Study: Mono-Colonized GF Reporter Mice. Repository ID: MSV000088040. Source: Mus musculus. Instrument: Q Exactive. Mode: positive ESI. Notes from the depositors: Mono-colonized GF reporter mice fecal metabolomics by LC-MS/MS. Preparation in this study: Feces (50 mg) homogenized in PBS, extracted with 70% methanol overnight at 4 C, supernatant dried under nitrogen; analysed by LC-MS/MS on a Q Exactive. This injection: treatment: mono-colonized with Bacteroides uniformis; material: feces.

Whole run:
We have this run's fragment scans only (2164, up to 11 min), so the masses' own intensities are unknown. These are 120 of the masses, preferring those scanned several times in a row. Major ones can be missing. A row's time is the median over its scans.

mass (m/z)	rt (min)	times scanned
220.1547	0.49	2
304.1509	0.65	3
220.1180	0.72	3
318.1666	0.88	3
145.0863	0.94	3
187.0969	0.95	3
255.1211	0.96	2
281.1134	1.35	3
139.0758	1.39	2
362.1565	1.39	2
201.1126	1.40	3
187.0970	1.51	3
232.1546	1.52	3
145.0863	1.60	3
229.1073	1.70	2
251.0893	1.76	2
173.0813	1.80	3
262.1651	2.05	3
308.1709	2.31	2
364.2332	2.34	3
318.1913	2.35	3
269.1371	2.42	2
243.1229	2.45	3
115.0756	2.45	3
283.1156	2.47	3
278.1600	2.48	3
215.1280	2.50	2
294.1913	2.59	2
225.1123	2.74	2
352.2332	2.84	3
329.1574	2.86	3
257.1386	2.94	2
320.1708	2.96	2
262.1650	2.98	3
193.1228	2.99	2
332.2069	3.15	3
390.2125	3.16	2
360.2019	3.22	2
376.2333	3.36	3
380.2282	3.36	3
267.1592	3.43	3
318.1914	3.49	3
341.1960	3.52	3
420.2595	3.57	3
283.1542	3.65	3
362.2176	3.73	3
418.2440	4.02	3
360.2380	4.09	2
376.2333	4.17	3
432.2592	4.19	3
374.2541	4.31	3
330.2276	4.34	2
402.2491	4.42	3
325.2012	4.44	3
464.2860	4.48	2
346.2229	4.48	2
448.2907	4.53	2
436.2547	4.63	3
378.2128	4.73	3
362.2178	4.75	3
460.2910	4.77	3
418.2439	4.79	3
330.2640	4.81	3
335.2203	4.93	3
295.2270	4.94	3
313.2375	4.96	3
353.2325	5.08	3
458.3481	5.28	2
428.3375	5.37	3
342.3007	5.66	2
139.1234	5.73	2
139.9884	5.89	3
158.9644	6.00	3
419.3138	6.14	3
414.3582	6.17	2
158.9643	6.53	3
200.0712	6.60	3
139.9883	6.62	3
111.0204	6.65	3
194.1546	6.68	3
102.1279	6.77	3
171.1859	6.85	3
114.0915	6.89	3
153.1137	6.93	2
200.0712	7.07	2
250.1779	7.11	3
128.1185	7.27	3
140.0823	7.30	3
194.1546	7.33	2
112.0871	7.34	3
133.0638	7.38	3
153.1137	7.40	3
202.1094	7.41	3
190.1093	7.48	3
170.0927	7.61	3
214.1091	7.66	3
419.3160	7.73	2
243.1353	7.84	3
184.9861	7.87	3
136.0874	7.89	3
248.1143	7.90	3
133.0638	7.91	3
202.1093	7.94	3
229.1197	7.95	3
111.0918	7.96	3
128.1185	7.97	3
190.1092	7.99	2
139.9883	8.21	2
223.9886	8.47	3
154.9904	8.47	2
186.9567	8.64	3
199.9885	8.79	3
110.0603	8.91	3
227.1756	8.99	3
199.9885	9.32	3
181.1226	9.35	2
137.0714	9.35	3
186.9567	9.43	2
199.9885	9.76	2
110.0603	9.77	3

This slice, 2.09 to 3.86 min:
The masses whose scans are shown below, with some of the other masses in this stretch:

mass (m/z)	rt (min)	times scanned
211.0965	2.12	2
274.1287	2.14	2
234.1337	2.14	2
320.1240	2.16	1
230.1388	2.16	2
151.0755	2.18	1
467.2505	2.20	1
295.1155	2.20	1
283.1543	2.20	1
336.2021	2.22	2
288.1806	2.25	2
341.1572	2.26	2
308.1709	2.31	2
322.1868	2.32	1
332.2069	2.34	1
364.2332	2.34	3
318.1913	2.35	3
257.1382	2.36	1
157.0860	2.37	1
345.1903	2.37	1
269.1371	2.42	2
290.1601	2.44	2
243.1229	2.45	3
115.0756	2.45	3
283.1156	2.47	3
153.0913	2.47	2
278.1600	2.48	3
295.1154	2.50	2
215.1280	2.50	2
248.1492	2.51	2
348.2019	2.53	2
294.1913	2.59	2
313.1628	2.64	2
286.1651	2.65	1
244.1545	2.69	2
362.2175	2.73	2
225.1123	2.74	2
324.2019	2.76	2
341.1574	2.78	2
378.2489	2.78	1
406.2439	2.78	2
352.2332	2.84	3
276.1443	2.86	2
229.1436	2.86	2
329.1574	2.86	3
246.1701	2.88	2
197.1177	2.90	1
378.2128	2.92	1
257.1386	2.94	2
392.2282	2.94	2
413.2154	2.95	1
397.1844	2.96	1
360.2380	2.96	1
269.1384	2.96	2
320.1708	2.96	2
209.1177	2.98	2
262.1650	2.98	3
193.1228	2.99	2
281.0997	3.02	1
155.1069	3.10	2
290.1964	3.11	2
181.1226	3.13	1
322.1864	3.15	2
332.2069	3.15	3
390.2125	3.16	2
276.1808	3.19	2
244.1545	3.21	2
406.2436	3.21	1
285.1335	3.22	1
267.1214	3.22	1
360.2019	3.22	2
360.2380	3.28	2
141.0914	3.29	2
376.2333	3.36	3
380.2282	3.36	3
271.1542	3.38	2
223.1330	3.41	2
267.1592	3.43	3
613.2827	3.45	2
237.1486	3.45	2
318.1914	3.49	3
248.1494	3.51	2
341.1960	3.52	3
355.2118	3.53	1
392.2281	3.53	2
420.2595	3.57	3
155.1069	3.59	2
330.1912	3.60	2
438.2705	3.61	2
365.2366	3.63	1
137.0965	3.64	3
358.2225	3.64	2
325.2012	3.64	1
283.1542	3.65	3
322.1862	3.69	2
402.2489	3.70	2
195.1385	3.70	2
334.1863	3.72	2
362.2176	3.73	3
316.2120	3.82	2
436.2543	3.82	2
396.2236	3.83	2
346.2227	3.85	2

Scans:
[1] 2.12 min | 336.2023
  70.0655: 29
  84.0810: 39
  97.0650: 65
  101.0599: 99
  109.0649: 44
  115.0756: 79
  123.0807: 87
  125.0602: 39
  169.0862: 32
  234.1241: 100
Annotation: Ion formula C15H30NO7+; adduct and structure open. A better scan would help confirm this.
Assigned peaks: 97.0650 = C6H9O+ | 101.0599 = C5H9O2+ | 109.0649 = C7H9O+ | 115.0756 = C6H11O2+ | 125.0602 = C7H9O2+ | 169.0862 = C9H13O3+

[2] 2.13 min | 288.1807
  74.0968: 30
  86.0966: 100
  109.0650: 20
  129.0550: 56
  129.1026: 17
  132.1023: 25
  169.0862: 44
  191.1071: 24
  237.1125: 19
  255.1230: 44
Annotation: Likely formula C14H25NO5 ([M+H]+, ion C14H26NO5+). Class: Carboxylic acids and derivatives.
Assigned peaks: 74.0968 = C4H12N+ | 86.0966 = C5H12N+ | 109.0650 = C7H9O+ | 129.0550 = C6H9O3+ | 132.1023 = C6H14NO2+ | 169.0862 = C9H13O3+ | 191.1071 = C12H15O2+

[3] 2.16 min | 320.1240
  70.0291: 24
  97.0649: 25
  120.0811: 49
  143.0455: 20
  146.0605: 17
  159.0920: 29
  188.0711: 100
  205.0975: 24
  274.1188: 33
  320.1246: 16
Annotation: [M+H]+ of C15H17N3O5; a weak lead is aspartyltryptophan, NC(CC(=O)O)C(=O)NC(Cc1c[nH]c2ccccc12)C(=O)O or something close to it.
Assigned peaks: 70.0291 = C3H4NO+ | 97.0649 = C6H9O+ | 120.0811 = C8H10N+ | 143.0455 = C5H7N2O3+ | 146.0605 = C9H8NO+ | 159.0920 = C10H11N2+ | 188.0711 = C11H10NO2+ | 205.0975 = C11H13N2O2+ | 274.1188 = C14H16N3O3+ | 320.1246 = C15H18N3O5+ (precursor)
Ranked candidates for C15H17N3O5 [M+H]+: aspartyltryptophan, NC(CC(=O)O)C(=O)NC(Cc1c[nH]c2ccccc12)C(=O)O, p=0.34 | NC(CC(=O)NC(Cc1c[nH]c2ccccc12)C(=O)O)C(=O)O, p=0.03 | not listed, p=0.63

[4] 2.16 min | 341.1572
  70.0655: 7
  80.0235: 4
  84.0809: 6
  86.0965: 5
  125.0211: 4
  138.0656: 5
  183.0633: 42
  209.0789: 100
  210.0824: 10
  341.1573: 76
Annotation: Likely formula C15H26O7 ([M+Na]+, ion C15H26NaO7+).
Assigned peaks: 125.0211 = C4H6NaO3+ | 183.0633 = C7H12NaO4+ | 209.0789 = C9H14NaO4+ | 341.1573 = C15H26NaO7+ (precursor)

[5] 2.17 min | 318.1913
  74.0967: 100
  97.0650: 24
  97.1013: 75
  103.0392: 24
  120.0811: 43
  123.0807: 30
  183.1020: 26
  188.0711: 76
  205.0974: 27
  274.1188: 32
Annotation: Best ion formula, uncertain: C15H28NO6+. A better scan would help confirm this.
Assigned peaks: 74.0967 = C4H12N+ | 97.0650 = C6H9O+ | 97.1013 = C7H13+ | 103.0392 = C4H7O3+ | 120.0811 = C8H10N+ | 183.1020 = C10H15O3+

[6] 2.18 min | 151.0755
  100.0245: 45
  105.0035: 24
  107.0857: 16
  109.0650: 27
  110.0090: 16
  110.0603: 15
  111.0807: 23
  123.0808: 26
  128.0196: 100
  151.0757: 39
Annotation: Ion formula C9H11O2+; adduct and structure open. Some main peaks are unassigned, so the spectrum may be mixed.

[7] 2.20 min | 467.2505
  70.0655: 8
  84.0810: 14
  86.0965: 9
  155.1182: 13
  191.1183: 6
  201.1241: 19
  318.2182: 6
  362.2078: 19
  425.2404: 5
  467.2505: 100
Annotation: Best ion formula, uncertain: C22H35N4O7+. A better scan would help confirm this.
Assigned peaks: 70.0655 = C4H8N+ | 84.0810 = C5H10N+ | 86.0965 = C5H12N+ | 155.1182 = C8H15N2O+ | 191.1183 = C11H15N2O+ | 201.1241 = C9H17N2O3+ | 318.2182 = C18H28N3O2+ | 362.2078 = C19H28N3O4+ | 425.2404 = C20H33N4O6+ | 467.2505 = C22H35N4O7+ (precursor)

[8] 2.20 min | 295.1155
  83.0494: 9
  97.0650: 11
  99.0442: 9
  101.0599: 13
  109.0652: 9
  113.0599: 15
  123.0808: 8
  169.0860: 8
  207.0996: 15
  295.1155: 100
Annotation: Low-mass fragments fit 113.0599 C6H9O2+, 109.0652 C7H9O+, 101.0599 C5H9O2+, 99.0442 C5H7O2+, 97.0650 C6H9O+, 83.0494 C5H7O+.

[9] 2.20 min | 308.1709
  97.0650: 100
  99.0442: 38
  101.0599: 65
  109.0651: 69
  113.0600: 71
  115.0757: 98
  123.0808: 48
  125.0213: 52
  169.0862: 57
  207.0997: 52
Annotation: Best ion formula, uncertain: C13H26NO7+.
Assigned peaks: 97.0650 = C6H9O+ | 99.0442 = C5H7O2+ | 101.0599 = C5H9O2+ | 109.0651 = C7H9O+ | 113.0600 = C6H9O2+ | 115.0757 = C6H11O2+ | 169.0862 = C9H13O3+

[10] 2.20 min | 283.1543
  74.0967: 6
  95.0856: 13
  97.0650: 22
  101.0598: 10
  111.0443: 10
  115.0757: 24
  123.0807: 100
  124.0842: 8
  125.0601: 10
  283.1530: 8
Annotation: Comes out with scan 4, and the two masses fit one molecule, C15H26O7, as [M+Na]+ there and [M+H-2H2O]+ here. So this ion is probably C15H23O5+.
Assigned peaks: 95.0856 = C7H11+ | 97.0650 = C6H9O+ | 101.0598 = C5H9O2+ | 111.0443 = C6H7O2+ | 115.0757 = C6H11O2+ | 125.0601 = C7H9O2+ | 283.1530 = C15H23O5+ (precursor)

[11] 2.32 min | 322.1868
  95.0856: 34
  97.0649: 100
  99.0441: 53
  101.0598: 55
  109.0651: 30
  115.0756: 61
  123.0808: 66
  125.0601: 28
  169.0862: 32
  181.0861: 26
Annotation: Likely formula C14H24O7 ([M+NH4]+, ion C14H28NO7+).
Assigned peaks: 95.0856 = C7H11+ | 97.0649 = C6H9O+ | 99.0441 = C5H7O2+ | 101.0598 = C5H9O2+ | 109.0651 = C7H9O+ | 115.0756 = C6H11O2+ | 125.0601 = C7H9O2+ | 169.0862 = C9H13O3+

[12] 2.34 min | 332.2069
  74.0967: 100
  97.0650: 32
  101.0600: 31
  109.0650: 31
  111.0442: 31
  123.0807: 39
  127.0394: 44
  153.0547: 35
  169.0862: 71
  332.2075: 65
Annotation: Best ion formula, uncertain: C16H30NO6+. A better scan would help confirm this.
Assigned peaks: 74.0967 = C4H12N+ | 97.0650 = C6H9O+ | 101.0600 = C5H9O2+ | 109.0650 = C7H9O+ | 111.0442 = C6H7O2+ | 127.0394 = C6H7O3+ | 153.0547 = C8H9O3+ | 169.0862 = C9H13O3+ | 332.2075 = C16H30NO6+ (precursor)

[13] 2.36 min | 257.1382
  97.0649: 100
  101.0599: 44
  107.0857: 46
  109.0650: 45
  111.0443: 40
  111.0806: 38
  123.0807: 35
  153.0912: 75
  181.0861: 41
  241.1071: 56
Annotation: Likely formula C13H20O5 ([M+H]+, ion C13H21O5+).
Assigned peaks: 97.0649 = C6H9O+ | 101.0599 = C5H9O2+ | 107.0857 = C8H11+ | 109.0650 = C7H9O+ | 111.0443 = C6H7O2+ | 111.0806 = C7H11O+ | 153.0912 = C9H13O2+ | 181.0861 = C10H13O3+ | 241.1071 = C12H17O5+

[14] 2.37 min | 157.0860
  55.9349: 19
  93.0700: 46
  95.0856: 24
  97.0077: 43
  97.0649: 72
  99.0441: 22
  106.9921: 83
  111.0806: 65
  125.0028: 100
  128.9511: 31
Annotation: Likely formula C8H12O3 ([M+H]+, ion C8H13O3+). Some main peaks are unassigned, so the spectrum may be mixed.

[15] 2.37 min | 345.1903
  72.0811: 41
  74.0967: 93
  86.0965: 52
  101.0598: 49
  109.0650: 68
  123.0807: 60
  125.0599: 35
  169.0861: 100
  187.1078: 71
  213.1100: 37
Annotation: Low-mass fragments fit 125.0599 C7H9O2+, 109.0650 C7H9O+, 101.0598 C5H9O2+, 86.0965 C5H12N+, 74.0967 C4H12N+, 72.0811 C4H10N+. Commonly read as 86.0965 (leucine or isoleucine immonium), though other structures fit.

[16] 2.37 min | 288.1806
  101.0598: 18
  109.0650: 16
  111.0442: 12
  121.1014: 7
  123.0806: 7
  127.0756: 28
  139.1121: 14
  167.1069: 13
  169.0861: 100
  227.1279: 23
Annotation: Likely formula C14H22O5 ([M+NH4]+, ion C14H26NO5+).
Assigned peaks: 101.0598 = C5H9O2+ | 109.0650 = C7H9O+ | 111.0442 = C6H7O2+ | 127.0756 = C7H11O2+ | 139.1121 = C9H15O+ | 167.1069 = C10H15O2+ | 169.0861 = C9H13O3+ | 227.1279 = C12H19O4+

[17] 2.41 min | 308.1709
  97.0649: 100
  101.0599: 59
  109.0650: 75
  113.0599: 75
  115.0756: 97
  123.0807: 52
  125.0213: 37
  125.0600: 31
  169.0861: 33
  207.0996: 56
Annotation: Best ion formula, uncertain: C13H26NO7+.
Assigned peaks: 97.0649 = C6H9O+ | 101.0599 = C5H9O2+ | 109.0650 = C7H9O+ | 113.0599 = C6H9O2+ | 115.0756 = C6H11O2+ | 125.0600 = C7H9O2+ | 169.0861 = C9H13O3+

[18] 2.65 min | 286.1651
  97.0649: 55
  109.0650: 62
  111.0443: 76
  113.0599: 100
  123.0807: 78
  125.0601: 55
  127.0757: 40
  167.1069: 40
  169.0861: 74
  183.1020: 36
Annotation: Likely formula C14H20O5 ([M+NH4]+, ion C14H24NO5+). A better scan would help confirm this.
Assigned peaks: 97.0649 = C6H9O+ | 109.0650 = C7H9O+ | 111.0443 = C6H7O2+ | 113.0599 = C6H9O2+ | 125.0601 = C7H9O2+ | 127.0757 = C7H11O2+ | 167.1069 = C10H15O2+ | 169.0861 = C9H13O3+ | 183.1020 = C10H15O3+

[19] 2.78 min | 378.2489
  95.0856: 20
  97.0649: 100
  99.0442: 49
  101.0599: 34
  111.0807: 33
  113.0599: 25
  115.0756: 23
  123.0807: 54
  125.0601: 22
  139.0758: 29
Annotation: Likely formula C18H32O7 ([M+NH4]+, ion C18H36NO7+).
Assigned peaks: 95.0856 = C7H11+ | 97.0649 = C6H9O+ | 99.0442 = C5H7O2+ | 101.0599 = C5H9O2+ | 111.0807 = C7H11O+ | 113.0599 = C6H9O2+ | 115.0756 = C6H11O2+ | 125.0601 = C7H9O2+ | 139.0758 = C8H11O2+

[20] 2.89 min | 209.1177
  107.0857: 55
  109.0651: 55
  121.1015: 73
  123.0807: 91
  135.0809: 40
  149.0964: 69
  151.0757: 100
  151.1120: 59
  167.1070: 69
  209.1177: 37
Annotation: Ion formula C12H17O3+; adduct and structure open.
Assigned peaks: 107.0857 = C8H11+ | 109.0651 = C7H9O+ | 135.0809 = C9H11O+ | 149.0964 = C10H13O+ | 151.0757 = C9H11O2+ | 151.1120 = C10H15O+ | 167.1070 = C10H15O2+ | 209.1177 = C12H17O3+ (precursor)

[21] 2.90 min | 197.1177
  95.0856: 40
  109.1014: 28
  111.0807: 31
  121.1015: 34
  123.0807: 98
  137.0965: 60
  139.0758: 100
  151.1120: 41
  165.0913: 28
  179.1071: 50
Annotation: Ion formula C11H17O3+; adduct and structure open.
Assigned peaks: 95.0856 = C7H11+ | 109.1014 = C8H13+ | 111.0807 = C7H11O+ | 139.0758 = C8H11O2+ | 151.1120 = C10H15O+ | 165.0913 = C10H13O2+ | 179.1071 = C11H15O2+

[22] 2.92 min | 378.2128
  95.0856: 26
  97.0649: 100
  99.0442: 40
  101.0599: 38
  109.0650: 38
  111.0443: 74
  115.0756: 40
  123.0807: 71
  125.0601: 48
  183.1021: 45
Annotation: Likely formula C17H28O8 ([M+NH4]+, ion C17H32NO8+).
Assigned peaks: 95.0856 = C7H11+ | 97.0649 = C6H9O+ | 99.0442 = C5H7O2+ | 101.0599 = C5H9O2+ | 109.0650 = C7H9O+ | 111.0443 = C6H7O2+ | 115.0756 = C6H11O2+ | 125.0601 = C7H9O2+ | 183.1021 = C10H15O3+

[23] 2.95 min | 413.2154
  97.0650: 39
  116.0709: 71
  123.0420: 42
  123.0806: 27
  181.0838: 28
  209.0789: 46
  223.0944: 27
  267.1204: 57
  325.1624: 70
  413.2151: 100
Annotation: Low-mass fragments fit 116.0709 C5H10NO2+, 97.0650 C6H9O+.

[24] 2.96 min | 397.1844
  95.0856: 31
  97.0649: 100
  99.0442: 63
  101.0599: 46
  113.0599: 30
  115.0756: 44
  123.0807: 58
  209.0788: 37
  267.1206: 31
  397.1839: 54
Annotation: Likely formula C18H30O8 ([M+Na]+, ion C18H30NaO8+). This ion alone may not settle the call.
Assigned peaks: 95.0856 = C7H11+ | 97.0649 = C6H9O+ | 99.0442 = C5H7O2+ | 101.0599 = C5H9O2+ | 113.0599 = C6H9O2+ | 115.0756 = C6H11O2+ | 209.0788 = C9H14NaO4+ | 267.1206 = C12H20NaO5+ | 397.1839 = C18H30NaO8+ (precursor)

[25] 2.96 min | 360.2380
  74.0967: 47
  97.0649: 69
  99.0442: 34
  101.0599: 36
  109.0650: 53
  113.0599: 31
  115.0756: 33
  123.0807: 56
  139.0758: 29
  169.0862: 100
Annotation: Ion formula C18H34NO6+; adduct and structure open. A better scan would help confirm this.
Assigned peaks: 97.0649 = C6H9O+ | 99.0442 = C5H7O2+ | 101.0599 = C5H9O2+ | 109.0650 = C7H9O+ | 113.0599 = C6H9O2+ | 115.0756 = C6H11O2+ | 139.0758 = C8H11O2+ | 169.0862 = C9H13O3+

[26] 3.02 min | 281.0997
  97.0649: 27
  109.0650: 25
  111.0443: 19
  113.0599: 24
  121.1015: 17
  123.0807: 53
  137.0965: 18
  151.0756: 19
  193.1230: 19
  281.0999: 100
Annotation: Likely formula C12H18O6 ([M+Na]+, ion C12H18NaO6+).
Assigned peaks: 97.0649 = C6H9O+ | 109.0650 = C7H9O+ | 111.0443 = C6H7O2+ | 113.0599 = C6H9O2+ | 151.0756 = C9H11O2+ | 281.0999 = C12H18NaO6+ (precursor)

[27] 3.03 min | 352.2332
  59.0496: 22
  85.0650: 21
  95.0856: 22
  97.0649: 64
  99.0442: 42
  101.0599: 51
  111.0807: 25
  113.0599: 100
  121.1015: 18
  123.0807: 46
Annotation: Likely formula C16H30O7 ([M+NH4]+, ion C16H34NO7+).
Assigned peaks: 59.0496 = C3H7O+ | 85.0650 = C5H9O+ | 95.0856 = C7H11+ | 97.0649 = C6H9O+ | 99.0442 = C5H7O2+ | 101.0599 = C5H9O2+ | 111.0807 = C7H11O+ | 113.0599 = C6H9O2+

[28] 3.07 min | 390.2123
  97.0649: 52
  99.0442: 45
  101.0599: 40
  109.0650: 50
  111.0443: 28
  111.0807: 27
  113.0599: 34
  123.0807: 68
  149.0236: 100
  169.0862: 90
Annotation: Likely formula C18H28O8 ([M+NH4]+, ion C18H32NO8+).
Assigned peaks: 97.0649 = C6H9O+ | 99.0442 = C5H7O2+ | 101.0599 = C5H9O2+ | 109.0650 = C7H9O+ | 111.0443 = C6H7O2+ | 111.0807 = C7H11O+ | 113.0599 = C6H9O2+ | 149.0236 = C8H5O3+ | 169.0862 = C9H13O3+

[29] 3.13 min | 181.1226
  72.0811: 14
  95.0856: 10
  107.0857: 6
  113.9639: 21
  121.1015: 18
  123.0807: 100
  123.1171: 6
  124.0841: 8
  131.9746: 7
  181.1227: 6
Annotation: Likely formula C11H16O2 ([M+H]+, ion C11H17O2+). A better scan would help confirm this.
Assigned peaks: 95.0856 = C7H11+ | 107.0857 = C8H11+ | 123.1171 = C9H15+ | 181.1227 = C11H17O2+ (precursor)

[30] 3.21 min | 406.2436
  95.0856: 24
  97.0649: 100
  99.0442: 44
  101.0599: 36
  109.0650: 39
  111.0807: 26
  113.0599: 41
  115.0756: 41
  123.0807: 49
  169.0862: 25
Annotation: Likely formula C19H32O8 ([M+NH4]+, ion C19H36NO8+).
Assigned peaks: 95.0856 = C7H11+ | 97.0649 = C6H9O+ | 99.0442 = C5H7O2+ | 101.0599 = C5H9O2+ | 109.0650 = C7H9O+ | 111.0807 = C7H11O+ | 113.0599 = C6H9O2+ | 115.0756 = C6H11O2+ | 169.0862 = C9H13O3+

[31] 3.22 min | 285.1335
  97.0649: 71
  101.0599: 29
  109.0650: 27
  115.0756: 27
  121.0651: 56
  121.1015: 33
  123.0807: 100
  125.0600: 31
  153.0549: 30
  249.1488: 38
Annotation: Best ion formula, uncertain: C14H21O6+.
Assigned peaks: 97.0649 = C6H9O+ | 101.0599 = C5H9O2+ | 109.0650 = C7H9O+ | 115.0756 = C6H11O2+ | 121.0651 = C8H9O+ | 125.0600 = C7H9O2+ | 153.0549 = C8H9O3+

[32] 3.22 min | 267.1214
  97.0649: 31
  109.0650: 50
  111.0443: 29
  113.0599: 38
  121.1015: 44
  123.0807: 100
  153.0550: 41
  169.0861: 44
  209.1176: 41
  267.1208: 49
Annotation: Best ion formula, uncertain: C12H20NaO5+. This ion alone may not settle the call.
Assigned peaks: 97.0649 = C6H9O+ | 109.0650 = C7H9O+ | 111.0443 = C6H7O2+ | 113.0599 = C6H9O2+ | 153.0550 = C8H9O3+ | 169.0861 = C9H13O3+ | 209.1176 = C12H17O3+ | 267.1208 = C12H20NaO5+ (precursor)

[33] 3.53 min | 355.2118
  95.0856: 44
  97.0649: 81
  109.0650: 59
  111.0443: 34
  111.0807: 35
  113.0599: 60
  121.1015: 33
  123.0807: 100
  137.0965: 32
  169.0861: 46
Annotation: Best ion formula, uncertain: C19H31O6+. The call may need more than this one scan.
Assigned peaks: 95.0856 = C7H11+ | 97.0649 = C6H9O+ | 109.0650 = C7H9O+ | 111.0443 = C6H7O2+ | 111.0807 = C7H11O+ | 113.0599 = C6H9O2+ | 169.0861 = C9H13O3+

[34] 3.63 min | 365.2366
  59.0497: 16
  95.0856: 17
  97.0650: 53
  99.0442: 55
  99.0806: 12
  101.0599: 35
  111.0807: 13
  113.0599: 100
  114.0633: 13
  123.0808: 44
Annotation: Best ion formula, uncertain: C17H34NO7+. What was isolated is the M+1 isotope of that ion.

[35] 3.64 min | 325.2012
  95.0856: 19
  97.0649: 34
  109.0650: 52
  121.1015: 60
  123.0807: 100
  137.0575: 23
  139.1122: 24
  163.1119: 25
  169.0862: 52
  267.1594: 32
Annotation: Low-mass fragments fit 163.1119 C11H15O+, 139.1122 C9H15O+, 109.0650 C7H9O+, 97.0649 C6H9O+, 95.0856 C7H11+.

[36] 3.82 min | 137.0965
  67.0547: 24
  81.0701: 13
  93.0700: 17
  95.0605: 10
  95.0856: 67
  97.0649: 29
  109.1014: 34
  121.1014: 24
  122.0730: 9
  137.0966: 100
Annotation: Ion formula C9H13O+; adduct and structure open.
Assigned peaks: 67.0547 = C5H7+ | 81.0701 = C6H9+ | 93.0700 = C7H9+ | 95.0856 = C7H11+ | 97.0649 = C6H9O+ | 109.1014 = C8H13+ | 122.0730 = C8H10O+•

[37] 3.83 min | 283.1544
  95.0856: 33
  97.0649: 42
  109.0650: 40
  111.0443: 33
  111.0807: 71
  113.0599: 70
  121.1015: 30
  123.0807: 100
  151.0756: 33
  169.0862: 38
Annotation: Ion formula C15H23O5+; adduct and structure open.
Assigned peaks: 95.0856 = C7H11+ | 97.0649 = C6H9O+ | 109.0650 = C7H9O+ | 111.0443 = C6H7O2+ | 111.0807 = C7H11O+ | 113.0599 = C6H9O2+ | 151.0756 = C9H11O2+ | 169.0862 = C9H13O3+

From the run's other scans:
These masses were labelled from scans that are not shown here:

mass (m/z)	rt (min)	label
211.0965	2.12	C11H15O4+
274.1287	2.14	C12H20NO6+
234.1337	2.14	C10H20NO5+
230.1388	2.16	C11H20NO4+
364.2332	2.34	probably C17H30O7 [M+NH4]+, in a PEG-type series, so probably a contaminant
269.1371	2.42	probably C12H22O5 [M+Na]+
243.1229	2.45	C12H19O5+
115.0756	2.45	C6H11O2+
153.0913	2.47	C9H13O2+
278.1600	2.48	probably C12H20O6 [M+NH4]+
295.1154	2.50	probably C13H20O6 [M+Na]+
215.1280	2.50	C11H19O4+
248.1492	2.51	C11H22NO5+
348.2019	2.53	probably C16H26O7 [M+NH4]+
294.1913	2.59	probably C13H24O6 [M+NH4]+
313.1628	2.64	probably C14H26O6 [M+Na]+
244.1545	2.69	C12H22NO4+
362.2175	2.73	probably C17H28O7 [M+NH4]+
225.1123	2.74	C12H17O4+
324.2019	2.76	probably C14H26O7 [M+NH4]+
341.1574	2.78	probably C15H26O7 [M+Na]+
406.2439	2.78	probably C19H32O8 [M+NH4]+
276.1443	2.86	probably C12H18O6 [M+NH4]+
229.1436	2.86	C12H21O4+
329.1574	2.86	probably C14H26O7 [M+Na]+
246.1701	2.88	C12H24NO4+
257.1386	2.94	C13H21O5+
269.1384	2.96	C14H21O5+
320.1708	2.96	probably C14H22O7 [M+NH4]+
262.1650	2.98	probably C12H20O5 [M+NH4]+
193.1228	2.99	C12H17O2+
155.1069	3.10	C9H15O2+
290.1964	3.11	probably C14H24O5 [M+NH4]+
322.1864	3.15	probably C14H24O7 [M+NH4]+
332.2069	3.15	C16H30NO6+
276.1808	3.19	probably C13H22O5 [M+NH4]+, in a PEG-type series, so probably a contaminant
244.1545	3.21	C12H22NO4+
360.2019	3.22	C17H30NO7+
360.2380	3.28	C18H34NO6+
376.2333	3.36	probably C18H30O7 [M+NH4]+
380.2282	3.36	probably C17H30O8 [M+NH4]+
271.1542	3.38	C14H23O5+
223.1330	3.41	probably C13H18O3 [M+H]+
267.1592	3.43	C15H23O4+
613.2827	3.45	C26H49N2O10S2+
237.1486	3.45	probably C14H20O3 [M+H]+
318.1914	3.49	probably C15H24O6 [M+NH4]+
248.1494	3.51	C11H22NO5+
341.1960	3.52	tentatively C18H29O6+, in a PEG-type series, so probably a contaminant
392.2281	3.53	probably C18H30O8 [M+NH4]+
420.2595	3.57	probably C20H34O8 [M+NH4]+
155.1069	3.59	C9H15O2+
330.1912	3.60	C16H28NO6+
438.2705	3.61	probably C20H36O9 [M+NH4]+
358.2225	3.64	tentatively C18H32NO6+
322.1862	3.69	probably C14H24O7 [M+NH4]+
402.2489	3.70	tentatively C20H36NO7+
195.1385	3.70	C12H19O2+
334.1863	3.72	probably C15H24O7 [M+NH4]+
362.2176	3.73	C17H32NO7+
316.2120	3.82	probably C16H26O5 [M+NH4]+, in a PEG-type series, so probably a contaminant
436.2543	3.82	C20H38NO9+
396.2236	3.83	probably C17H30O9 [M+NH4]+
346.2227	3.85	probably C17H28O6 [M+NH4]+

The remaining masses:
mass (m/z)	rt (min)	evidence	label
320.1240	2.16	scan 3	tentatively aspartyltryptophan or an isomer, C15H17N3O5 [M+H]+
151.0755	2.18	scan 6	probably C9H11O2+ (the spectrum may be mixed)
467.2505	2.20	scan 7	tentatively C22H35N4O7+
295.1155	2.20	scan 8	unassigned
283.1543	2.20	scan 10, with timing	probably [M+H-2H2O]+ of the molecule that gives 341.1572 (C15H26O7)
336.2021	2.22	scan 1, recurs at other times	probably C15H30NO7+ (perhaps background, or a peak's tail)
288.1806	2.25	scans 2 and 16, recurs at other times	probably C14H25NO5 [M+H]+ (perhaps background, or a peak's tail)
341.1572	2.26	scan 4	probably C15H26O7 [M+Na]+
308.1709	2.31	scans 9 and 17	tentatively C13H26NO7+
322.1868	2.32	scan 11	probably C14H24O7 [M+NH4]+
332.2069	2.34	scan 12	tentatively C16H30NO6+
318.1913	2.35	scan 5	tentatively C15H28NO6+
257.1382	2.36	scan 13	probably C13H20O5 [M+H]+
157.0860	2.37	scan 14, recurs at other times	probably C8H12O3 [M+H]+ (the spectrum may be mixed) (perhaps background, or a peak's tail)
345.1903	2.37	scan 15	unassigned
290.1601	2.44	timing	probably [M+NH4]+ of the molecule that gives 295.1154 (C13H20O6)
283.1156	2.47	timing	probably [M+Na]+ of the molecule that gives 278.1600 (C12H20O6)
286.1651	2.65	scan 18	probably C14H20O5 [M+NH4]+
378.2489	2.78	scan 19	probably C18H32O7 [M+NH4]+, in a PEG-type series, so probably a contaminant
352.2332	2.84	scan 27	probably C16H30O7 [M+NH4]+
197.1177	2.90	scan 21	C11H17O3+
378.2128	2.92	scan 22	probably C17H28O8 [M+NH4]+
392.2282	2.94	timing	probably [M+NH4]+ of the molecule that gives 397.1844 (C18H30O8)
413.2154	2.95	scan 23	unassigned
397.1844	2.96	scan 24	probably C18H30O8 [M+Na]+
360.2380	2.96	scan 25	probably C18H34NO6+
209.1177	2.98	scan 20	C12H17O3+, in a PEG-type series, so probably a contaminant
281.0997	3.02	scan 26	probably C12H18O6 [M+Na]+
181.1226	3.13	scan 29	probably C11H16O2 [M+H]+
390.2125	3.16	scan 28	probably C18H28O8 [M+NH4]+
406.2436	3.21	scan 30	probably C19H32O8 [M+NH4]+
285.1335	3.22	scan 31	tentatively C14H21O6+
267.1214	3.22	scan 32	tentatively C12H20NaO5+
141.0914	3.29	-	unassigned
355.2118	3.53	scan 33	tentatively C19H31O6+
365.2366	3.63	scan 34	perhaps an isotope peak of C17H34NO7+
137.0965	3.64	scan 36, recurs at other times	C9H13O+ (perhaps background, or a peak's tail)
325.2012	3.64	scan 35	unassigned
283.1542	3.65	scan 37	C15H23O5+

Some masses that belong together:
- At 2.26 min, 2 masses probably come from one molecule, C15H26O7: 341.1572 [M+Na]+ and 283.1543 [M+H-2H2O]+.
- At 2.48 min, 2 masses probably come from one molecule, C12H20O6: 278.1600 [M+NH4]+ and 283.1156 [M+Na]+.
- At 2.50 min, 2 masses probably come from one molecule, C13H20O6: 295.1154 [M+Na]+ and 290.1601 [M+NH4]+.
- At 2.96 min, 2 masses probably come from one molecule, C18H30O8: 397.1844 [M+Na]+ and 392.2282 [M+NH4]+.